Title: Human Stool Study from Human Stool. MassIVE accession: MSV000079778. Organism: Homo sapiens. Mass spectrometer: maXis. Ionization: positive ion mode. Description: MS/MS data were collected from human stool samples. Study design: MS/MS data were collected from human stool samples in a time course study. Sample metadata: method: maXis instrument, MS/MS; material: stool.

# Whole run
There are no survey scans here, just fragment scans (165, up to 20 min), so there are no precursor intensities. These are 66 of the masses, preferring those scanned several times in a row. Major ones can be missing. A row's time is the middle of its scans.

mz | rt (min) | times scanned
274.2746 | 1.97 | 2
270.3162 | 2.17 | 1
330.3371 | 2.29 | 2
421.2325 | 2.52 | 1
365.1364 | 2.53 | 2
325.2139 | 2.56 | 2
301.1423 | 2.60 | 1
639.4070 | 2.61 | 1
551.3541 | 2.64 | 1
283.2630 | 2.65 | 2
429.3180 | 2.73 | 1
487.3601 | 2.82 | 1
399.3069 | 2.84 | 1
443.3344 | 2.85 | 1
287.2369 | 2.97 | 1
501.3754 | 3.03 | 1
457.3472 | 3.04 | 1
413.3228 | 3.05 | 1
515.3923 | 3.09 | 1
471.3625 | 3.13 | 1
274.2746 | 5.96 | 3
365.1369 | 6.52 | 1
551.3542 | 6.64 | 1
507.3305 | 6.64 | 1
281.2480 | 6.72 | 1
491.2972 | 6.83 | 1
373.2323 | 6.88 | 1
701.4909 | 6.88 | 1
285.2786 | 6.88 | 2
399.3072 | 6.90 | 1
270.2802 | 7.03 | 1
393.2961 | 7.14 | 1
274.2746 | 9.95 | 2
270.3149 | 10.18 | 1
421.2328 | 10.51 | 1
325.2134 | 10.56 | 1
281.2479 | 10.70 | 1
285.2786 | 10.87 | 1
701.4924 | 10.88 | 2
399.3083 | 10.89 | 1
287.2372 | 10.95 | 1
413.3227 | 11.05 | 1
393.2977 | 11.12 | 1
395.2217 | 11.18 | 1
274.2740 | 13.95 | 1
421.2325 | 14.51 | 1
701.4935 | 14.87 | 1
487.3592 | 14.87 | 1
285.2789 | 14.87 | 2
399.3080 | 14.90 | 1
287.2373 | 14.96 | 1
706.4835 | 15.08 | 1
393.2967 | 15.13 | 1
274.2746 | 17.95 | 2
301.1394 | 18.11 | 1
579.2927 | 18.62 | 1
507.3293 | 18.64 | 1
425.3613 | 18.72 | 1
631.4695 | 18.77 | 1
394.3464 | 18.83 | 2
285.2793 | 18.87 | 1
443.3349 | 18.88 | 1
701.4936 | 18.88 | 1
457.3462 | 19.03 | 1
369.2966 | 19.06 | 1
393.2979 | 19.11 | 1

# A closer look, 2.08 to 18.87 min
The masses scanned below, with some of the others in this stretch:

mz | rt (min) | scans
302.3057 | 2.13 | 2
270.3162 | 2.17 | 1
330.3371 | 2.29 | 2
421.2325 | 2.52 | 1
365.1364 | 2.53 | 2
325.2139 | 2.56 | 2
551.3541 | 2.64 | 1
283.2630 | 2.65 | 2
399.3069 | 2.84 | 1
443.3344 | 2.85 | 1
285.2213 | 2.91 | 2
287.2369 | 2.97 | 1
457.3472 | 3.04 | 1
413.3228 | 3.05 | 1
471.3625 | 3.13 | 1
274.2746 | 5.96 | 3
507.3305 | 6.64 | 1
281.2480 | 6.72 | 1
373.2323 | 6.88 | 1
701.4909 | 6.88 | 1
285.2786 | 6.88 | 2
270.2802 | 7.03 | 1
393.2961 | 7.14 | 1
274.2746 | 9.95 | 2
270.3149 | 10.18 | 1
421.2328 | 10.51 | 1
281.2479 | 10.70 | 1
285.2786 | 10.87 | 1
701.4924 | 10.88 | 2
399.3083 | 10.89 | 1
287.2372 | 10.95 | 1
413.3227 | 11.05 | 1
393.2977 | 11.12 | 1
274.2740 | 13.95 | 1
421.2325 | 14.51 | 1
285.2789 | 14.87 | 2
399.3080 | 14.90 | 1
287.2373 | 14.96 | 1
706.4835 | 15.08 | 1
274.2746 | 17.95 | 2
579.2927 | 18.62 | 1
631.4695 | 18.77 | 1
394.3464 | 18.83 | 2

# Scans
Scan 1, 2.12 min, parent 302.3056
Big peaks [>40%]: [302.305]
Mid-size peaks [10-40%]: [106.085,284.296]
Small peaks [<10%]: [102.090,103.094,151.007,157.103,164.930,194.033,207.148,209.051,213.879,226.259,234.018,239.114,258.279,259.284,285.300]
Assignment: Best ion formula, uncertain: C18H40NO2+.
Annotated peaks:
  102.090 C5H12NO+
  106.085 C4H12NO2+
  258.279 C16H36NO+
  284.296 C18H38NO+
  302.305 precursor

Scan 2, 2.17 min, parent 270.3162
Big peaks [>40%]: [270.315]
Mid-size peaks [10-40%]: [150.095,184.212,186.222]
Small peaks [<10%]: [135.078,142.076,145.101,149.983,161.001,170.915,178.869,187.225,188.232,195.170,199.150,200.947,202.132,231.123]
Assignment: Best ion formula, uncertain: C18H40N+.

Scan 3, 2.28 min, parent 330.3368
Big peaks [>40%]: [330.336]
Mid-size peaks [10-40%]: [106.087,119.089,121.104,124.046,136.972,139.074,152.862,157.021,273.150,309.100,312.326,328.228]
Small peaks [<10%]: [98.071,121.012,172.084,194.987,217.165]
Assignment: Best ion formula, uncertain: C20H44NO2+.

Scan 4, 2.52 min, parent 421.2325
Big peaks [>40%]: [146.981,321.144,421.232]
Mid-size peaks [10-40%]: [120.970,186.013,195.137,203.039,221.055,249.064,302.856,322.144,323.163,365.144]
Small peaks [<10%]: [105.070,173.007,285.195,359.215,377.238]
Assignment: [M+Na]+ of C18H39O7P; best candidate, uncertain: Tri(butoxyethyl)phosphate, CCCCOCCOP(=O)(OCCOCCCC)OCCOCCCC. Likely class: Organic phosphoric acids and derivatives.
Annotated peaks:
  105.070 C8H9+
  120.970 C2H2O4P+
  146.981 C2H5NaO4P+
  221.055 C6H15NaO5P+
  321.144 C12H27NaO6P+
  323.163 C14H28O6P+
  359.215 C15H36O7P+
  377.238 C17H39NaO5P+
  421.232 precursor
Chance of each structure for C18H39O7P [M+Na]+:
  Tri(butoxyethyl)phosphate, CCCCOCCOP(=O)(OCCOCCCC)OCCOCCCC, p=67%
  not listed, p=33%

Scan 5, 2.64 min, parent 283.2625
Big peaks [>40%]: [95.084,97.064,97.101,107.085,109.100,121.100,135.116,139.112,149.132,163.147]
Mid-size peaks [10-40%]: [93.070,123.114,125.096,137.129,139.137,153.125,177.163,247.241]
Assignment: Ion C18H35O2+, likely [M+H]+ of C18H34O2; structure open.
Annotated peaks:
  93.070 C7H9+
  95.084 C7H11+
  97.064 C6H9O+
  97.101 C7H13+
  107.085 C8H11+
  109.100 C8H13+
  121.100 C9H13+
  125.096 C8H13O+
  135.116 C10H15+
  139.112 C9H15O+
  149.132 C11H17+
  247.241 C18H31+

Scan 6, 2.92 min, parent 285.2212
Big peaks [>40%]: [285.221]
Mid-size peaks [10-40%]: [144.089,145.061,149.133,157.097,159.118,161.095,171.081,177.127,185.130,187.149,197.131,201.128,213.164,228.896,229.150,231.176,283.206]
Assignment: Best ion formula, uncertain: C20H29O+.

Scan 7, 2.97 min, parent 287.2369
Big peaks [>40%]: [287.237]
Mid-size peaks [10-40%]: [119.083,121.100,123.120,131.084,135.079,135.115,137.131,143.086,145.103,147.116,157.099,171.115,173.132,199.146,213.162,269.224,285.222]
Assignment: The ion is C20H31O+.
Annotated peaks:
  121.100 C9H13+
  131.084 C10H11+
  135.079 C9H11O+
  135.115 C10H15+
  137.131 C10H17+
  143.086 C11H11+
  145.103 C11H13+
  147.116 C11H15+
  171.115 C13H15+
  173.132 C13H17+
  199.146 C15H19+
  213.162 C16H21+
  269.224 C20H29+
  287.237 precursor

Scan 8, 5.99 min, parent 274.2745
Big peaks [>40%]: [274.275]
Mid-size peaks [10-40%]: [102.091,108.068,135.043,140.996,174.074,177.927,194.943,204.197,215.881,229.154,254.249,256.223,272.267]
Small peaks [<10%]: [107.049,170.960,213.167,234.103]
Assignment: Best ion formula, uncertain: C16H36NO2+.

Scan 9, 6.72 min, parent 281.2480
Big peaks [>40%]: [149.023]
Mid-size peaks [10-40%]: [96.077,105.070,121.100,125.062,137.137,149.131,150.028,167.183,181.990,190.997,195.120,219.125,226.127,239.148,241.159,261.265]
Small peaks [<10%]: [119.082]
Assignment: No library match. No formula scored well.

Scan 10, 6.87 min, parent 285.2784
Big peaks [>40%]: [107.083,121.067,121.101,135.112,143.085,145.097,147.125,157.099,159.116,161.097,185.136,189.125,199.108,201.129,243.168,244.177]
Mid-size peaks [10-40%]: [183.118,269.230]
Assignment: Best ion formula, uncertain: C18H37O2+.

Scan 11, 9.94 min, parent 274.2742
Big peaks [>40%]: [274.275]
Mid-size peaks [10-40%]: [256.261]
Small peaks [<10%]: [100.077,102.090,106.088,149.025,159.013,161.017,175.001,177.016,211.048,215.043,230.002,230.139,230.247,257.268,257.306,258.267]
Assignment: Best ion formula, uncertain: C16H36NO2+.

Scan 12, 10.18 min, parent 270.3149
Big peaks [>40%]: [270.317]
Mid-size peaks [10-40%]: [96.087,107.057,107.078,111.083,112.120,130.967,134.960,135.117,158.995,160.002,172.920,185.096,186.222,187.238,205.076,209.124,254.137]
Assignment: Best ion formula, uncertain: C18H40N+. Much of the strong signal is not assigned to this ion.

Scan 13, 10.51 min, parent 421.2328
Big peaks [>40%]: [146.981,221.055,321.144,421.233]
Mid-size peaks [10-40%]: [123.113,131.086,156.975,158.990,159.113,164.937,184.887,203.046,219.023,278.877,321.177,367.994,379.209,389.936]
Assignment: [M+Na]+ of C18H39O7P; best candidate, uncertain: Tri(butoxyethyl)phosphate, CCCCOCCOP(=O)(OCCOCCCC)OCCOCCCC.

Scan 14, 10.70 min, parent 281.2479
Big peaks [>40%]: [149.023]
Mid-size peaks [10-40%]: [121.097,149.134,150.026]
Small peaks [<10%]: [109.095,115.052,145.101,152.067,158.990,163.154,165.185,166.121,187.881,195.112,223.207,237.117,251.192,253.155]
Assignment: Best ion formula, uncertain: C18H33O2+. This scan alone may not settle the call. Much of the strong signal is not assigned to this ion.

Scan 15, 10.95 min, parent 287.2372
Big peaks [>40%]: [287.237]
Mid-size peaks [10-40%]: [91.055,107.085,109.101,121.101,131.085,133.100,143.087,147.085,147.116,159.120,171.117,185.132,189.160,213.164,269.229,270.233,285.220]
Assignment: The ion is C20H31O+.
Annotated peaks:
  91.055 C7H7+
  107.085 C8H11+
  109.101 C8H13+
  121.101 C9H13+
  131.085 C10H11+
  133.100 C10H13+
  143.087 C11H11+
  147.116 C11H15+
  171.117 C13H15+
  185.132 C14H17+
  213.164 C16H21+
  269.229 C20H29+
  287.237 precursor

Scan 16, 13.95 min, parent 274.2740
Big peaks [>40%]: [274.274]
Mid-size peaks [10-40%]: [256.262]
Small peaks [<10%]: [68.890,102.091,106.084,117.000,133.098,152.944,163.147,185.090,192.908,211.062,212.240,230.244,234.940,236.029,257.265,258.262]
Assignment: Ion C16H36NO2+, likely [M+H]+ of C16H35NO2; structure open.
Annotated peaks:
  102.091 C5H12NO+
  212.240 C14H30N+
  256.262 C16H34NO+
  274.274 precursor
Chance of each structure for C16H32O2 [M+NH4]+:
  Palmitic acid, CCCCCCCCCCCCCCCC(=O)O, p=12%
  not listed, p=88%

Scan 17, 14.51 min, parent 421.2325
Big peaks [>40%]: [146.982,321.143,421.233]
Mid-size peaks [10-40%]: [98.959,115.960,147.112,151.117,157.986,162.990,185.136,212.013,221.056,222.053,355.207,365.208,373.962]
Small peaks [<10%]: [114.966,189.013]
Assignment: [M+Na]+ of C18H39O7P; best candidate, uncertain: Tri(butoxyethyl)phosphate, CCCCOCCOP(=O)(OCCOCCCC)OCCOCCCC.

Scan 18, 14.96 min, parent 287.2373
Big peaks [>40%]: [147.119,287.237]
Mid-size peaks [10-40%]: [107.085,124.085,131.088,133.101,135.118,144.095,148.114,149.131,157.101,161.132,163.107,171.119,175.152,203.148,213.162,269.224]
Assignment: The ion is C20H31O+.

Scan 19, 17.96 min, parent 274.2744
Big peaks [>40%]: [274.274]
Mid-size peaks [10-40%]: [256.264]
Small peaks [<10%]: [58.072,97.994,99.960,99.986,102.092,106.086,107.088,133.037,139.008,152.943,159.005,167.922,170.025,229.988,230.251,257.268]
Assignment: The ion is C16H36NO2+.
Annotated peaks:
  102.092 C5H12NO+
  106.086 C4H12NO2+
  256.264 C16H34NO+
  274.274 precursor
Chance of each structure:
  Palmitic acid, CCCCCCCCCCCCCCCC(=O)O as [M+NH4]+, p=24%
  Lauryldiethanolamine, CCCCCCCCCCCCN(CCO)CCO as [M+H]+, p=9%
  not listed, p=67%

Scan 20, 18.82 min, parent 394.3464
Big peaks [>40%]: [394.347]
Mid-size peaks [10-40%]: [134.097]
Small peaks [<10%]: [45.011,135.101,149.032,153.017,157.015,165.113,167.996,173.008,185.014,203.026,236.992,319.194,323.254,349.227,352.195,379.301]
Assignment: Best ion formula, uncertain: C28H44N+. This scan alone may not settle the call.

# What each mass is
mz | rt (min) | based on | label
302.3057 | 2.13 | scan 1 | tentatively C18H40NO2+
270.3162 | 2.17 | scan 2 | tentatively C18H40N+
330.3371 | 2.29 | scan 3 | tentatively C20H44NO2+
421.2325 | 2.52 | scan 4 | tentatively Tri(butoxyethyl)phosphate, C18H39O7P [M+Na]+, usually a lab contaminant
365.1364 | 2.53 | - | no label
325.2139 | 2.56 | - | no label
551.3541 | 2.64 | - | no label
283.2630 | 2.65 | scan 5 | probably C18H34O2 [M+H]+
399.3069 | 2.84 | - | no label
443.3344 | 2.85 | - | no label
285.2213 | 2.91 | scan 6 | tentatively C20H29O+
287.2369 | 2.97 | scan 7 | C20H31O+
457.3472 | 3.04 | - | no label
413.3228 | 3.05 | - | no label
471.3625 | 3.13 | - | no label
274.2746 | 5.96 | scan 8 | tentatively C16H36NO2+
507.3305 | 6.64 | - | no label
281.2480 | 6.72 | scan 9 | no label
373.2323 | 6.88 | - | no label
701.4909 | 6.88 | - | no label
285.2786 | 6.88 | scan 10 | tentatively C18H37O2+
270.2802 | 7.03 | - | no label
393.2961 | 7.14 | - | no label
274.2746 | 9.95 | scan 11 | tentatively C16H36NO2+
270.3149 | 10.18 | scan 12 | tentatively C18H40N+ (the spectrum may be mixed)
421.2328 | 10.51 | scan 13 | tentatively Tri(butoxyethyl)phosphate, C18H39O7P [M+Na]+, usually a lab contaminant
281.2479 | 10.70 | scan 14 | tentatively C18H33O2+ (the spectrum may be mixed)
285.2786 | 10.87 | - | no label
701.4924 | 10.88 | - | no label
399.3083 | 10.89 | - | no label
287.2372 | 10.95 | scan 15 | C20H31O+
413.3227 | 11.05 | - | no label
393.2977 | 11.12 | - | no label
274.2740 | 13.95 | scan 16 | probably C16H35NO2 [M+H]+
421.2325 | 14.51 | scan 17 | tentatively Tri(butoxyethyl)phosphate, C18H39O7P [M+Na]+, usually a lab contaminant
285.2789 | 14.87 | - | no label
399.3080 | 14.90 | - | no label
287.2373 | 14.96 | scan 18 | probably C20H31O+
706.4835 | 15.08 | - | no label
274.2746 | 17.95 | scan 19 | C16H36NO2+
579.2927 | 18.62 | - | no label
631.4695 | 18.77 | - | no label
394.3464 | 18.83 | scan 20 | tentatively C28H44N+